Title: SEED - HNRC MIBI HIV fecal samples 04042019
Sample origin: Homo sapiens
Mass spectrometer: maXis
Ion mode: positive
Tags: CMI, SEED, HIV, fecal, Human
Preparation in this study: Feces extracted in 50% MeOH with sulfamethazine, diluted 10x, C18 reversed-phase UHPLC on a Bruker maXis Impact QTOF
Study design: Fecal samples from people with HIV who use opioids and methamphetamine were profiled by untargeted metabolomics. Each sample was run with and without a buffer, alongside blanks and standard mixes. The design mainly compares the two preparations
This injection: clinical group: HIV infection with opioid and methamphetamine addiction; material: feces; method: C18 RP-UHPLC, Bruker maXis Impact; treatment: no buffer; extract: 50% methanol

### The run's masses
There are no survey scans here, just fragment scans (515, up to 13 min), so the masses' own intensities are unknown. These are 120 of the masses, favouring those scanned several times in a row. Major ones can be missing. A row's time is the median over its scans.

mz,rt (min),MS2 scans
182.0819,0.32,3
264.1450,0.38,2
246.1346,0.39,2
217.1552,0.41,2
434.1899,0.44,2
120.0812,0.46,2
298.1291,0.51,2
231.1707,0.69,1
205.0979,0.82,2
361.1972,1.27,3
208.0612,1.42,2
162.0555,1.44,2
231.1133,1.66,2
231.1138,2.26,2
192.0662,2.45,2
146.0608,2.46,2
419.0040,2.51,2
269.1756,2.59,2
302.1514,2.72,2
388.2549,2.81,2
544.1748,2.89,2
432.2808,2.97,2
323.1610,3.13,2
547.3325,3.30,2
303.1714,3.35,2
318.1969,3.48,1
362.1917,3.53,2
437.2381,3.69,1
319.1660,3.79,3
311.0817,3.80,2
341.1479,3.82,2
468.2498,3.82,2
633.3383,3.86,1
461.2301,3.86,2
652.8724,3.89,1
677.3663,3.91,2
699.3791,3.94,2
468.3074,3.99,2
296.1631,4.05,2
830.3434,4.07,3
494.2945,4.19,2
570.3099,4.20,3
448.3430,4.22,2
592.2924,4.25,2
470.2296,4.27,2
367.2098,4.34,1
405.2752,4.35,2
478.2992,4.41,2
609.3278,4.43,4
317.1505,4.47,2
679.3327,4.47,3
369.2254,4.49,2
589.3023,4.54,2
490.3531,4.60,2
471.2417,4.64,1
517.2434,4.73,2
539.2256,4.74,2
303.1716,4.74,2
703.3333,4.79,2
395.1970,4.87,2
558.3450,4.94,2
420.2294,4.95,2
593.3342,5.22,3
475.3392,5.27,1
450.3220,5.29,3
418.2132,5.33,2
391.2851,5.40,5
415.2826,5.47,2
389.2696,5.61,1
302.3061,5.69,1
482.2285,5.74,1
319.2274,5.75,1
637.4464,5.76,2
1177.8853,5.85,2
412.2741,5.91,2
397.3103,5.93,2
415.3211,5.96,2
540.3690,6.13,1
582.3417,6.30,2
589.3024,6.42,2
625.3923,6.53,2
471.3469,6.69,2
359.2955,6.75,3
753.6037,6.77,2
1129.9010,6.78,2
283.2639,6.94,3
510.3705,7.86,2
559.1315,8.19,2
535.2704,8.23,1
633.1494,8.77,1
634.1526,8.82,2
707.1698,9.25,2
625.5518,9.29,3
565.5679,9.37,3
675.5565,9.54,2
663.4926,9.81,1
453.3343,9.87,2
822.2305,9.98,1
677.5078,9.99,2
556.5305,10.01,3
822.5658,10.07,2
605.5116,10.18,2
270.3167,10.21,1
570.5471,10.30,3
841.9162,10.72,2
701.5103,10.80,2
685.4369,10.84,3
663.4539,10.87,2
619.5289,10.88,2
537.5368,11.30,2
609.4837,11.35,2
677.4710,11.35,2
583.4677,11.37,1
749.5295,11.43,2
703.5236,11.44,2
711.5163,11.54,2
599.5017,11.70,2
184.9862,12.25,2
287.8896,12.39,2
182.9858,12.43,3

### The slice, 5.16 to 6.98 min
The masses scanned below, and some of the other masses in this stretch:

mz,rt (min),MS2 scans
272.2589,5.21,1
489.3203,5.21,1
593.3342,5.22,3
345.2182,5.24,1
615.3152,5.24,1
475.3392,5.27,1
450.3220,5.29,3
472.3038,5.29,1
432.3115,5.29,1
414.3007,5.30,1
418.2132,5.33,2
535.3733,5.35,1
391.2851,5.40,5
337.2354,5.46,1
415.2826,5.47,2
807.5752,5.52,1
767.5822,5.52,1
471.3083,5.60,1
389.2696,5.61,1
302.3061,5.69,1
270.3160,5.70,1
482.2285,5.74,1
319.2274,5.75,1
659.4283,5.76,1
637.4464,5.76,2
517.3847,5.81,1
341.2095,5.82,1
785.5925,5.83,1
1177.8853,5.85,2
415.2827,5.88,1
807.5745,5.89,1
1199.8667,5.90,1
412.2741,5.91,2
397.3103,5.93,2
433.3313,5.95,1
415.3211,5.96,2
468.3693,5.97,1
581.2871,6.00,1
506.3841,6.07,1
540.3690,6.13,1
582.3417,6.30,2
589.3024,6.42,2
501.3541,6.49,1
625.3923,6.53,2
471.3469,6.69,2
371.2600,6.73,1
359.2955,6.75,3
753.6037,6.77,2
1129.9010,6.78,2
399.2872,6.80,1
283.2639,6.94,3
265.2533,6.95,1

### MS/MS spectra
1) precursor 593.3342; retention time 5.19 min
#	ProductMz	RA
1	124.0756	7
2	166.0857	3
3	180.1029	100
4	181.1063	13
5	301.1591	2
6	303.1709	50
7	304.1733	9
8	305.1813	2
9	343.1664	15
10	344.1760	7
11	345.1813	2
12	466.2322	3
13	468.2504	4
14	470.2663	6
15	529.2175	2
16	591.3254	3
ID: [M+H]+ of C33H44N4O6; best candidate, uncertain: Urobilinogen, CCC1=C(C)C(Cc2[nH]c(Cc3[nH]c(CC4NC(=O)C(C)=C4CC)c(C)c3CCC(=O)O)c(CCC(=O)O)c2C)NC1=O. Confidence 0.65. Likely class: Tetrapyrroles and derivatives.
Peaks: 470.2663: C26H36N3O5+; 468.2504: C26H34N3O5+; 344.1760: C22H22N3O+; 343.1664: C19H23N2O4+; 303.1709: C17H23N2O3+; 180.1029: C10H14NO2+; 124.0756: C7H10NO+
Possible structures for C33H44N4O6 [M+H]+ (probability): 65% Urobilinogen, CCC1=C(C)C(Cc2[nH]c(Cc3[nH]c(CC4NC(=O)C(C)=C4CC)c(C)c3CCC(=O)O)c(CCC(=O)O)c2C)NC1=O; 6% CCC1=C(C)C(Cc2[nH]c(Cc3[nH]c(CC4NC(=O)C(CC)=C4C)c(C)c3CCC(=O)O)c(CCC(=O)O)c2C)NC1=O; 29% none of these

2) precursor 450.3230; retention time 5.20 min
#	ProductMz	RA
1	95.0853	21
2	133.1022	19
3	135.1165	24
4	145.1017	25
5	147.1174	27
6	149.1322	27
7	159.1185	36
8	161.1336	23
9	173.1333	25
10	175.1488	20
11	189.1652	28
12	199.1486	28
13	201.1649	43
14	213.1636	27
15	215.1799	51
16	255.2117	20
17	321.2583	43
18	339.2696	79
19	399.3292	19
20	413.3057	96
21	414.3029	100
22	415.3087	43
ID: [M+H]+ of C26H43NO5, probably Glycoursodeoxycholic acid, CC(CCC(=O)NCC(=O)O)C1CCC2C3C(O)CC4CC(O)CCC4(C)C3CCC12C. Confidence 0.80. Likely class: Steroids and steroid derivatives.
Peaks: 414.3029: C26H40NO3+; 339.2696: C24H35O+; 321.2583: C24H33+; 255.2117: C19H27+; 215.1799: C16H23+; 213.1636: C16H21+; 201.1649: C15H21+; 199.1486: C15H19+; 189.1652: C14H21+; 175.1488: C13H19+; 173.1333: C13H17+; 161.1336: C12H17+; 149.1322: C11H17+; 147.1174: C11H15+; 145.1017: C11H13+; 135.1165: C10H15+; 133.1022: C10H13+; 95.0853: C7H11+
Possible structures for C26H43NO5 [M+H]+ (probability): 80% Glycoursodeoxycholic acid, CC(CCC(=O)NCC(=O)O)C1CCC2C3C(O)CC4CC(O)CCC4(C)C3CCC12C; 3% glycodeoxycholic acid, CC(CCC(=O)NCC(=O)O)C1CCC2C3CCC4CC(O)CCC4(C)C3CC(O)C12C; 17% none of these

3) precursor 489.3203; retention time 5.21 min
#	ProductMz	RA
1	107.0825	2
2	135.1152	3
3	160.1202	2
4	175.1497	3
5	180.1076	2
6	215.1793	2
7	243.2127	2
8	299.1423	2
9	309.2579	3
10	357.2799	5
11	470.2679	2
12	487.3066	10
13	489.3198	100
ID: Tentative composition C27H46NaO6+.

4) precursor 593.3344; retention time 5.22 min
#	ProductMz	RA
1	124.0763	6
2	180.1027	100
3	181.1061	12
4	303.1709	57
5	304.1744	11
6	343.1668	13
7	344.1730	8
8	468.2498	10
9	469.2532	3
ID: [M+H]+ of C33H44N4O6; best candidate, uncertain: Urobilinogen, CCC1=C(C)C(Cc2[nH]c(Cc3[nH]c(CC4NC(=O)C(C)=C4CC)c(C)c3CCC(=O)O)c(CCC(=O)O)c2C)NC1=O. Confidence 0.65.
Peaks: 468.2498: C26H34N3O5+; 343.1668: C19H23N2O4+; 303.1709: C17H23N2O3+; 180.1027: C10H14NO2+; 124.0763: C7H10NO+
Possible structures for C33H44N4O6 [M+H]+ (probability): 65% Urobilinogen, CCC1=C(C)C(Cc2[nH]c(Cc3[nH]c(CC4NC(=O)C(C)=C4CC)c(C)c3CCC(=O)O)c(CCC(=O)O)c2C)NC1=O; 6% CCC1=C(C)C(Cc2[nH]c(Cc3[nH]c(CC4NC(=O)C(CC)=C4C)c(C)c3CCC(=O)O)c(CCC(=O)O)c2C)NC1=O; 29% none of these

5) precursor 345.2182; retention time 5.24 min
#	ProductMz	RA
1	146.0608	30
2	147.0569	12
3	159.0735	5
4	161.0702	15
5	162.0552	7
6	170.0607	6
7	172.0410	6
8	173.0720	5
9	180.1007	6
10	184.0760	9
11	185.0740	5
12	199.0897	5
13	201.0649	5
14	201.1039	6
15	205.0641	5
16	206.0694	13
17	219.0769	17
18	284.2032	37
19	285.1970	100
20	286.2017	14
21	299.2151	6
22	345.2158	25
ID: C20H29N2O3+; most likely C20H28N2O3 as [M+H]+. No structure assigned. Confidence 0.84.
Peaks: 345.2158: C20H29N2O3+ precursor; 285.1970: C18H25N2O+; 284.2032: C19H26NO+; 219.0769: C11H11N2O3+; 206.0694: C10H10N2O3+•; 201.1039: C12H13N2O+; 184.0760: C12H10NO+; 173.0720: C10H9N2O+; 170.0607: C11H8NO+; 162.0552: C9H8NO2+; 146.0608: C9H8NO+

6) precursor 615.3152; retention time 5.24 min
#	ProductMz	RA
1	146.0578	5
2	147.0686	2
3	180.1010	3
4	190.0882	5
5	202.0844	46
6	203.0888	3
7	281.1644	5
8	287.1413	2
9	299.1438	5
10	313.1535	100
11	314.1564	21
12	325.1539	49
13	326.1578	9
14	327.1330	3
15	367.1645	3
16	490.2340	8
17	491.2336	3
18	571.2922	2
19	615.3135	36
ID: Elutes with scan 1, and together they fit one molecule, C33H44N4O6, as [M+H]+ there and [M+Na]+ here. [M+Na]+ of C33H44N4O6, probably Urobilinogen, CCC1=C(C)C(Cc2[nH]c(Cc3[nH]c(CC4NC(=O)C(C)=C4CC)c(C)c3CCC(=O)O)c(CCC(=O)O)c2C)NC1=O. Confidence 0.71. Likely class: Tetrapyrroles and derivatives.
Peaks: 325.1539: C17H22N2NaO3+; 299.1438: C22H19O+; 202.0844: C10H13NNaO2+; 146.0578: C7H9NNaO+
Possible structures for C33H44N4O6 [M+Na]+ (probability): 71% Urobilinogen, CCC1=C(C)C(Cc2[nH]c(Cc3[nH]c(CC4NC(=O)C(C)=C4CC)c(C)c3CCC(=O)O)c(CCC(=O)O)c2C)NC1=O; 8% CCC1=C(C)C(Cc2[nH]c(Cc3[nH]c(CC4NC(=O)C(CC)=C4C)c(C)c3CCC(=O)O)c(CCC(=O)O)c2C)NC1=O; 21% none of these

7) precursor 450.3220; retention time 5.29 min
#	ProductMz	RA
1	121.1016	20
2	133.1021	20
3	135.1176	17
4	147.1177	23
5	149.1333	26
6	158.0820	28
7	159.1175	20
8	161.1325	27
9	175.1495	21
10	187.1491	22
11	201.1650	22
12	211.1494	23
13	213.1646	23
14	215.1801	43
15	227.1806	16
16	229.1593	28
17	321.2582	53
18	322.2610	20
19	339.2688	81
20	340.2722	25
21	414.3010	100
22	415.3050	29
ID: [M+H]+ of C26H43NO5, probably Glycoursodeoxycholic acid, CC(CCC(=O)NCC(=O)O)C1CCC2C3C(O)CC4CC(O)CCC4(C)C3CCC12C. Confidence 0.82. Likely class: Steroids and steroid derivatives.
Peaks: 414.3010: C26H40NO3+; 339.2688: C24H35O+; 321.2582: C24H33+; 229.1593: C16H21O+; 227.1806: C17H23+; 215.1801: C16H23+; 213.1646: C16H21+; 211.1494: C16H19+; 201.1650: C15H21+; 187.1491: C14H19+; 175.1495: C13H19+; 161.1325: C12H17+; 159.1175: C12H15+; 158.0820: C7H12NO3+; 149.1333: C11H17+; 147.1177: C11H15+; 135.1176: C10H15+; 133.1021: C10H13+; 121.1016: C9H13+
Possible structures for C26H43NO5 [M+H]+ (probability): 82% Glycoursodeoxycholic acid, CC(CCC(=O)NCC(=O)O)C1CCC2C3C(O)CC4CC(O)CCC4(C)C3CCC12C; 3% glycodeoxycholic acid, CC(CCC(=O)NCC(=O)O)C1CCC2C3CCC4CC(O)CCC4(C)C3CC(O)C12C; 15% none of these

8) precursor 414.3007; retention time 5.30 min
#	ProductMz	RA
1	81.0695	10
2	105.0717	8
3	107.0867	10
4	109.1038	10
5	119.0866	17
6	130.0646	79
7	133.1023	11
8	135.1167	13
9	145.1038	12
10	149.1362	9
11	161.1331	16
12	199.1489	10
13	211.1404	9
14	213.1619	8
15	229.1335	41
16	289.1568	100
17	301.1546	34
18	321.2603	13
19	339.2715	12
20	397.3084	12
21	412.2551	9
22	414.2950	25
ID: Tentative composition C26H40NO3+. Possibly formed in the source.

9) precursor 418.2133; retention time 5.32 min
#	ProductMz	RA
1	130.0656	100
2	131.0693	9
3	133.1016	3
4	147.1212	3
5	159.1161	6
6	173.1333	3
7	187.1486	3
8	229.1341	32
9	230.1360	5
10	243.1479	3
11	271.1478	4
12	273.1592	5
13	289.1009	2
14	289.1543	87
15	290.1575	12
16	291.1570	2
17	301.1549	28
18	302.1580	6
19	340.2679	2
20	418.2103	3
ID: C25H28N3O3+; most likely C25H27N3O3 as [M+H]+. No structure assigned. Confidence 0.88.
Peaks: 418.2103: C25H28N3O3+ precursor; 301.1549: C17H21N2O3+; 289.1543: C16H21N2O3+; 273.1592: C16H21N2O2+; 271.1478: C21H19+; 229.1341: C14H17N2O+; 130.0656: C9H8N+

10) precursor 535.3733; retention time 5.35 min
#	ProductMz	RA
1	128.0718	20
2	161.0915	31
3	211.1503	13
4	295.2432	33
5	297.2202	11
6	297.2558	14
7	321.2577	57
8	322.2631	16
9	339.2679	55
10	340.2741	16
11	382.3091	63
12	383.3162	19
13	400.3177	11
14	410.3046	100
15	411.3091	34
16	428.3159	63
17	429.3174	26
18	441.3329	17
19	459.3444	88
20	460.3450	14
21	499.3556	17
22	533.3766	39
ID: Low-mass fragments fit 128.0718 C6H10NO2+.

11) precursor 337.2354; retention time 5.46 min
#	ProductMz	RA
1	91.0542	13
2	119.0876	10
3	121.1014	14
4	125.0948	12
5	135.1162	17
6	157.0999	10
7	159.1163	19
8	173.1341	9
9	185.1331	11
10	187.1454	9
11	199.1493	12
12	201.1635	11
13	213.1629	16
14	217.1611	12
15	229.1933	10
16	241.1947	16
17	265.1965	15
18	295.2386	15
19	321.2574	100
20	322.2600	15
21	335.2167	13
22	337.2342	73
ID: Low-mass fragments fit 121.1014 C9H13+, 91.0542 C7H7+.

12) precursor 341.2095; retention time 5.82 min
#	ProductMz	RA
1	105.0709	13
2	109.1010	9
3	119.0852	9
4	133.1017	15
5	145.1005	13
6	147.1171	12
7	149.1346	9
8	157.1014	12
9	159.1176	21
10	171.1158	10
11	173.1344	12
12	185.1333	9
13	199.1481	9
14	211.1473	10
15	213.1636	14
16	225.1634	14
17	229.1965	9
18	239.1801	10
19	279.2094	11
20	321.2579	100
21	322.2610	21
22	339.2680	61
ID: The ion is C20H30NaO3+. Another ion of the same compound would help confirm this. Much of the strong signal is not assigned to this ion.

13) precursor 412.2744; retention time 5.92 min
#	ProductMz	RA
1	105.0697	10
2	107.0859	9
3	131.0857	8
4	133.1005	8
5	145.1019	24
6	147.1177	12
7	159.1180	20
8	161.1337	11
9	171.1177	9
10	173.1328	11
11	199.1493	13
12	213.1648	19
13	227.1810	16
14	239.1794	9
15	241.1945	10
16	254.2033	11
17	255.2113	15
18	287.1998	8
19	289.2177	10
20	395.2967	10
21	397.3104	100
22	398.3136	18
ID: Low-mass fragments fit 173.1328 C13H17+, 171.1177 C13H15+, 161.1337 C12H17+, 159.1180 C12H15+, 147.1177 C11H15+, 145.1019 C11H13+, 131.0857 C10H11+, 107.0859 C8H11+, 105.0697 C8H9+.

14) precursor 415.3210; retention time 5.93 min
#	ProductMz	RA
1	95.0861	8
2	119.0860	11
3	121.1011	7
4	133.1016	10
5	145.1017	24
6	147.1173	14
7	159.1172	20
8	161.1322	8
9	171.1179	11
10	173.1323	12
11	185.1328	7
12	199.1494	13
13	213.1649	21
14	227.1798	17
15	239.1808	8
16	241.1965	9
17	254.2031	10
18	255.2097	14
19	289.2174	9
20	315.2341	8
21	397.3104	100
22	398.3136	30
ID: [M+H-2H2O]+ of trihydroxycholestanoic acid (C27H46O5); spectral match. O=C(O)C(C)CCCC(C)C1CCC2C3C(O)CC4CC(O)CCC4(C)C3CC(O)C12C. (Steroids and steroid derivatives).
Peaks: 397.3104: C27H41O2+; 315.2341: C21H31O2+; 289.2174: C19H29O2+; 254.2031: C19H26+•; 241.1965: C18H25+; 239.1808: C18H23+; 227.1798: C17H23+; 213.1649: C16H21+; 199.1494: C15H19+; 185.1328: C14H17+; 173.1323: C13H17+; 171.1179: C13H15+; 161.1322: C12H17+; 159.1172: C12H15+; 147.1173: C11H15+; 145.1017: C11H13+; 133.1016: C10H13+; 121.1011: C9H13+; 119.0860: C9H11+; 95.0861: C7H11+

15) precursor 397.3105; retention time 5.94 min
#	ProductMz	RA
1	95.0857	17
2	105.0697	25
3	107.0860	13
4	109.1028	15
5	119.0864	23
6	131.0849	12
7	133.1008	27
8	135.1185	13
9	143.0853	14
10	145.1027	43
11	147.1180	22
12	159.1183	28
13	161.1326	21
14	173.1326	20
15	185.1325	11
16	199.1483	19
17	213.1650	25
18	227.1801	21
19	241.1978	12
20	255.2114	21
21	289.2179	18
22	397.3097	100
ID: C27H41O2+; most likely C27H44O4 as [M+H-2H2O]+. No structure assigned. Confidence 0.78. Likely class: Steroids and steroid derivatives.
Peaks: 397.3097: C27H41O2+ precursor; 289.2179: C19H29O2+; 255.2114: C19H27+; 227.1801: C17H23+; 213.1650: C16H21+; 199.1483: C15H19+; 185.1325: C14H17+; 173.1326: C13H17+; 161.1326: C12H17+; 159.1183: C12H15+; 147.1180: C11H15+; 143.0853: C11H11+; 133.1008: C10H13+; 119.0864: C9H11+; 107.0860: C8H11+; 105.0697: C8H9+; 95.0857: C7H11+

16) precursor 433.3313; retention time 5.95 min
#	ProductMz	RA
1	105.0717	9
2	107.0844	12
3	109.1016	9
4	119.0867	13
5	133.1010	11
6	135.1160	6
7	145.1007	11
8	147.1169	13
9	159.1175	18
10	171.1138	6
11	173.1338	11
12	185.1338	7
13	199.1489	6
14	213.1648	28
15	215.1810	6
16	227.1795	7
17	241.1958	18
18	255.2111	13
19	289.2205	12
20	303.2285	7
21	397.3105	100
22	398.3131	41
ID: Elutes with scan 14, and the two masses fit one molecule, C27H46O5, as [M+H-2H2O]+ there and [M+H-H2O]+ here. [M+H-H2O]+ of trihydroxycholestanoic acid (C27H46O5); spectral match. C1(O)CCC2(C)C(C1)CC(O)C1C2CC(O)C2(C)C(C(C)CCCC(C)C(=O)O)CCC12 Stereochemistry is not determined.
Peaks: 397.3105: C27H41O2+; 255.2111: C19H27+; 241.1958: C18H25+; 227.1795: C17H23+; 215.1810: C16H23+; 213.1648: C16H21+; 199.1489: C15H19+; 185.1338: C14H17+; 173.1338: C13H17+; 159.1175: C12H15+; 147.1169: C11H15+; 145.1007: C11H13+; 133.1010: C10H13+; 119.0867: C9H11+; 109.1016: C8H13+

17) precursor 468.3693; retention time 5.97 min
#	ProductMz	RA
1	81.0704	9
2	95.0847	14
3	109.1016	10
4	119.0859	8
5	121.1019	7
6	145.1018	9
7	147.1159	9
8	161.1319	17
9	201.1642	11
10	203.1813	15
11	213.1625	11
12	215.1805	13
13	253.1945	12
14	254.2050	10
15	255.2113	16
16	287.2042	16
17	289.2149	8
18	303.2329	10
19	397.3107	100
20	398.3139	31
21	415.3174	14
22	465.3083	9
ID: Appears at about the same time as scan 14, and the two masses fit one molecule, C27H46O5, as [M+H-2H2O]+ there and [M+NH4]+ here. Tentatively trihydroxycholestanoic acid, CC(CCCC(C)C1CCC2C3C(O)CC4CC(O)CCC4(C)C3CC(O)C12C)C(=O)O or a related isomer (C27H46O5, [M+NH4]+). Confidence 0.56. Likely class: Steroids and steroid derivatives.
Peaks: 397.3107: C27H41O2+; 255.2113: C19H27+; 254.2050: C19H26+•; 215.1805: C16H23+; 203.1813: C15H23+; 201.1642: C15H21+; 145.1018: C11H13+; 121.1019: C9H13+; 119.0859: C9H11+; 109.1016: C8H13+; 81.0704: C6H9+

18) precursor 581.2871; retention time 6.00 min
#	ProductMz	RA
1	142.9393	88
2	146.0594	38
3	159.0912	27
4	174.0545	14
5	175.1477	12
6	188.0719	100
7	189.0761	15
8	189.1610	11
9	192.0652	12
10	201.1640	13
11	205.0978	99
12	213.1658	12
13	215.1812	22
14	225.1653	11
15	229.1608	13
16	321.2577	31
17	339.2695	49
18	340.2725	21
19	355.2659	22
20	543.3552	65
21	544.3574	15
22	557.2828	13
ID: Not annotated.

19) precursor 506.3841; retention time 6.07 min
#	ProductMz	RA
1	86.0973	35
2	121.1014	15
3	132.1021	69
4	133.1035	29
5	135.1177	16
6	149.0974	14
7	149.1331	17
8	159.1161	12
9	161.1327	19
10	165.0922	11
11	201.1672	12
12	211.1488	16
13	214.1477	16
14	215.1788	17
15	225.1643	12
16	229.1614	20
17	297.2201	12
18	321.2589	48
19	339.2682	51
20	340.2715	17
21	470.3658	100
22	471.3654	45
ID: [M+H]+ of C30H51NO5; probably leucinodeoxycholic acid, CC(C)CC(NC(=O)CCC(C)C1CCC2C3CCC4CC(O)CCC4(C)C3CC(O)C12C)C(=O)O or a near isomer. Confidence 0.74. Likely class: Steroids and steroid derivatives.
Peaks: 470.3658: C30H48NO3+; 225.1643: C17H21+; 211.1488: C16H19+; 165.0922: C10H13O2+; 161.1327: C12H17+; 149.1331: C11H17+; 149.0974: C10H13O+; 135.1177: C10H15+; 132.1021: C6H14NO2+; 121.1014: C9H13+; 86.0973: C5H12N+

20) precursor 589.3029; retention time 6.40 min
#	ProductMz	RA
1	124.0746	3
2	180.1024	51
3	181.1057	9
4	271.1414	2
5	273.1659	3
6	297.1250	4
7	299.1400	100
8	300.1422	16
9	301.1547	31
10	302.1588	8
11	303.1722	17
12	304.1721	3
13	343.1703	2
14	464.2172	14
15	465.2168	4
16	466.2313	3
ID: Tentatively C=CC1=C(C)C(Cc2[nH]c(Cc3[nH]c(C=C4NC(=O)C(C)=C4CC)c(C)c3CCC(=O)O)c(CCC(=O)O)c2C)NC1=O or a related isomer (C33H40N4O6, [M+H]+). Confidence 0.51.
Peaks: 464.2172: C26H30N3O5+; 303.1722: C17H23N2O3+; 301.1547: C17H21N2O3+; 299.1400: C17H19N2O3+; 180.1024: C10H14NO2+

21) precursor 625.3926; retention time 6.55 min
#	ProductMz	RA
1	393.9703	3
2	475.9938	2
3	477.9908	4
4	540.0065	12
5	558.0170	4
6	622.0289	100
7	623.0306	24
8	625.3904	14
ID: Tentative composition C32H58NaO10+. Another ion of the same compound would help confirm this. Much of the strong signal is not assigned to this ion.

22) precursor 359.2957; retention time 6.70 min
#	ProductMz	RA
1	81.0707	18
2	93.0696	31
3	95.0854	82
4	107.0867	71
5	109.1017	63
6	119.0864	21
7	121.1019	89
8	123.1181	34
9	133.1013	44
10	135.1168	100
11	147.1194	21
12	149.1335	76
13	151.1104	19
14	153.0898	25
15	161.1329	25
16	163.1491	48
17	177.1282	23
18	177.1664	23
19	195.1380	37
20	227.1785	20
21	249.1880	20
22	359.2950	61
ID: [M+H-H2O]+ of C24H40O3; best candidate, uncertain: Lithocholic acid, CC(CCC(=O)O)C1CCC2C3CCC4CC(O)CCC4(C)C3CCC12C. Confidence 0.60. Likely class: Steroids and steroid derivatives.
Peaks: 359.2950: C24H39O2+ precursor; 195.1380: C12H19O2+; 177.1282: C12H17O+; 163.1491: C12H19+; 161.1329: C12H17+; 149.1335: C11H17+; 135.1168: C10H15+; 133.1013: C10H13+; 123.1181: C9H15+; 121.1019: C9H13+; 119.0864: C9H11+; 109.1017: C8H13+; 107.0867: C8H11+; 95.0854: C7H11+; 93.0696: C7H9+; 81.0707: C6H9+
Possible structures for C24H40O3 [M+H-H2O]+ (probability): 60% Lithocholic acid, CC(CCC(=O)O)C1CCC2C3CCC4CC(O)CCC4(C)C3CCC12C; 4% CC(CCC(=O)O)C1CCC2C3CCC4CCCC(O)C4(C)C3CCC12C; 3% 7alpha-Hydroxy-5beta-cholan-24-oic Acid, CC(CCC(=O)O)C1CCC2C3C(O)CC4CCCCC4(C)C3CCC12C; 33% none of these

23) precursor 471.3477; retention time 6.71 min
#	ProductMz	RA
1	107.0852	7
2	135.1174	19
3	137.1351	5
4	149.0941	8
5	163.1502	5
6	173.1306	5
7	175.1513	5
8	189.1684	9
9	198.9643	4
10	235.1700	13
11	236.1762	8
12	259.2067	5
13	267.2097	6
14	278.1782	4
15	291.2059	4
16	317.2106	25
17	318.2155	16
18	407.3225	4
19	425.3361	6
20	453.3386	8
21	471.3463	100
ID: Tentatively enoxolone, CC1(C(=O)O)CCC2(C)CCC3(C)C(=CC(=O)C4C5(C)CCC(O)C(C)(C)C5CCC43C)C2C1 or a related isomer (C30H46O4, [M+H]+).

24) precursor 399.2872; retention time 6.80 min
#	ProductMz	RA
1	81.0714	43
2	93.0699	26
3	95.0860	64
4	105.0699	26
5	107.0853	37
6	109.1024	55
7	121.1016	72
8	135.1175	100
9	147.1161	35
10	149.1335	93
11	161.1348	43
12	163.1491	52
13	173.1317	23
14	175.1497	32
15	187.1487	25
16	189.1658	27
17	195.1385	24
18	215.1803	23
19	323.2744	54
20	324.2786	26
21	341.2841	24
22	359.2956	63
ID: Appears at about the same time as scan 22, and the two masses fit one molecule, C24H40O3, as [M+H-H2O]+ there and [M+Na]+ here. [M+Na]+ of Lithocholic acid (C24H40O3); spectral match. CC(CCC(=O)O)C1CCC2C3CCC4CC(O)CCC4(C)C3CCC12C. Class: Lipids and lipid-like molecules / Steroids and steroid derivatives.
Peaks: 359.2956: C24H39O2+; 323.2744: C24H35+; 215.1803: C16H23+; 195.1385: C12H19O2+; 187.1487: C14H19+; 175.1497: C13H19+; 163.1491: C12H19+; 149.1335: C11H17+; 135.1175: C10H15+; 121.1016: C9H13+; 109.1024: C8H13+; 107.0853: C8H11+; 95.0860: C7H11+

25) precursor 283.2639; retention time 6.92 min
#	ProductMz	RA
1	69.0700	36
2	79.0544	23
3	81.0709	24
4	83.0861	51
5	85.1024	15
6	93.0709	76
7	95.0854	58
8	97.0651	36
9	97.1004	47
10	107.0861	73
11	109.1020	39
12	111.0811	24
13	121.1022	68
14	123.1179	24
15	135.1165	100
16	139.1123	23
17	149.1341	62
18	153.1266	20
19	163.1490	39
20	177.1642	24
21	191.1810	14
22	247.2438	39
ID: C18H35O2+; most likely C18H34O2 as [M+H]+. No structure assigned. Confidence 0.86. Likely class: Fatty Acyls.
Peaks: 247.2438: C18H31+; 139.1123: C9H15O+; 135.1165: C10H15+; 123.1179: C9H15+; 121.1022: C9H13+; 111.0811: C7H11O+; 109.1020: C8H13+; 107.0861: C8H11+; 97.0651: C6H9O+; 95.0854: C7H11+; 93.0709: C7H9+; 85.1024: C6H13+; 83.0861: C6H11+; 81.0709: C6H9+; 79.0544: C6H7+; 69.0700: C5H9+

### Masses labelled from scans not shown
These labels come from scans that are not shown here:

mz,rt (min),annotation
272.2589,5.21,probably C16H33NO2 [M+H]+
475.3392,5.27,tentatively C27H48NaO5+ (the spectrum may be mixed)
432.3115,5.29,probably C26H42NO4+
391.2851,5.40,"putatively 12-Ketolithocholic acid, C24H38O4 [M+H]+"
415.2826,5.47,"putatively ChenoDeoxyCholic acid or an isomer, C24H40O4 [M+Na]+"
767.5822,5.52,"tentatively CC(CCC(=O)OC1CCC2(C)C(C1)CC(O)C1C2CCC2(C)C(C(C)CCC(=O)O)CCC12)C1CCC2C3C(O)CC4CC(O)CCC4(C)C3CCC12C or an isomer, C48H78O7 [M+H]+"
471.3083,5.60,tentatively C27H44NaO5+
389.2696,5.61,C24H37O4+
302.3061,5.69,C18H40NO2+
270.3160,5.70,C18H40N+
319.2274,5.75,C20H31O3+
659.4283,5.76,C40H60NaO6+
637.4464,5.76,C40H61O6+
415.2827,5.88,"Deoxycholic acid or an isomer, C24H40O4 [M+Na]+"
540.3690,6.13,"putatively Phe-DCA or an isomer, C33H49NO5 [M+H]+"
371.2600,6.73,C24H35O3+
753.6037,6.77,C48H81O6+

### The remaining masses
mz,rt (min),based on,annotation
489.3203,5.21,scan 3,tentatively C27H46NaO6+
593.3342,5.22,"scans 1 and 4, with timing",probably [M+H]+ of the molecule that gives 615.3152 (likely Urobilinogen)
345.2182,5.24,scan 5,probably C20H28N2O3 [M+H]+
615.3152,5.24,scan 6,"likely Urobilinogen, C33H44N4O6 [M+Na]+"
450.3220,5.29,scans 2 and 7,"likely Glycoursodeoxycholic acid, C26H43NO5 [M+H]+"
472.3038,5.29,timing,probably [M+Na]+ of the molecule that gives 450.3220 (likely Glycoursodeoxycholic acid)
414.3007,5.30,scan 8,tentatively C26H40NO3+
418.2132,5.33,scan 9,probably C25H27N3O3 [M+H]+
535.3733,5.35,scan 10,unlabelled
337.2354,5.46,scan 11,unlabelled
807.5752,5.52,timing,probably [2M+Na]+ of the molecule that gives 415.2826 (putatively ChenoDeoxyCholic acid or an isomer)
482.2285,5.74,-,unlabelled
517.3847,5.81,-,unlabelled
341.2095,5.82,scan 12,probably C20H30NaO3+ (the spectrum may be mixed)
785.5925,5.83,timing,probably [2M+H]+ of the molecule that gives 415.2827 (Deoxycholic acid or an isomer)
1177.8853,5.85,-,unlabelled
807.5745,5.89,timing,probably [2M+Na]+ of the molecule that gives 415.2827 (Deoxycholic acid or an isomer)
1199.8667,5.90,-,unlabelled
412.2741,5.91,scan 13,unlabelled
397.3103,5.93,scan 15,probably C27H44O4 [M+H-2H2O]+
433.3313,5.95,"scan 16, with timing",probably [M+H-H2O]+ of the molecule that gives 415.3211 (putatively trihydroxycholestanoic acid)
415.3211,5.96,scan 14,"putatively trihydroxycholestanoic acid, C27H46O5 [M+H-2H2O]+"
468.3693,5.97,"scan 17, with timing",probably [M+NH4]+ of the molecule that gives 415.3211 (putatively trihydroxycholestanoic acid)
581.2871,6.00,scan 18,unlabelled
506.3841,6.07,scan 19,"likely leucinodeoxycholic acid or an isomer, C30H51NO5 [M+H]+"
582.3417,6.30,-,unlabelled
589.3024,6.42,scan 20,"tentatively C=CC1=C(C)C(Cc2[nH]c(Cc3[nH]c(C=C4NC(=O)C(C)=C4CC)c(C)c3CCC(=O)O)c(CCC(=O)O)c2C)NC1=O or an isomer, C33H40N4O6 [M+H]+"
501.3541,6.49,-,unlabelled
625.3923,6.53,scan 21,tentatively C32H58NaO10+ (the spectrum may be mixed)
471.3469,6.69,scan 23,"tentatively enoxolone or an isomer, C30H46O4 [M+H]+"
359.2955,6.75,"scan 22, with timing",probably [M+H-H2O]+ of the molecule that gives 399.2872 (putatively Lithocholic acid)
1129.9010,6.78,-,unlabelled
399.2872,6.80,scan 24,"putatively Lithocholic acid, C24H40O3 [M+Na]+"
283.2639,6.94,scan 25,probably C18H34O2 [M+H]+
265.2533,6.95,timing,probably [M+H-H2O]+ of the molecule that gives 283.2639 (C18H34O2)

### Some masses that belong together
- At 5.24 min, 2 masses probably come from one molecule, likely Urobilinogen (C33H44N4O6): 615.3152 [M+Na]+ and 593.3342 [M+H]+.
- At 5.29 min, 2 masses probably come from one molecule, likely Glycoursodeoxycholic acid (C26H43NO5): 450.3220 [M+H]+ and 472.3038 [M+Na]+.
- At 5.47 min, 2 masses probably come from one molecule, putatively ChenoDeoxyCholic acid or an isomer (C24H40O4): 415.2826 [M+Na]+ and 807.5752 [2M+Na]+.
- At 5.88 min, 3 masses probably come from one molecule, Deoxycholic acid or an isomer (C24H40O4): 415.2827 [M+Na]+, 785.5925 [2M+H]+ and 807.5745 [2M+Na]+.
- At 5.96 min, 3 masses probably come from one molecule, putatively trihydroxycholestanoic acid (C27H46O5): 415.3211 [M+H-2H2O]+, 468.3693 [M+NH4]+ and 433.3313 [M+H-H2O]+.
- At 6.80 min, 2 masses probably come from one molecule, putatively Lithocholic acid (C24H40O3): 399.2872 [M+Na]+ and 359.2955 [M+H-H2O]+.
- At 6.94 min, 2 masses probably come from one molecule, C18H34O2: 283.2639 [M+H]+ and 265.2533 [M+H-H2O]+.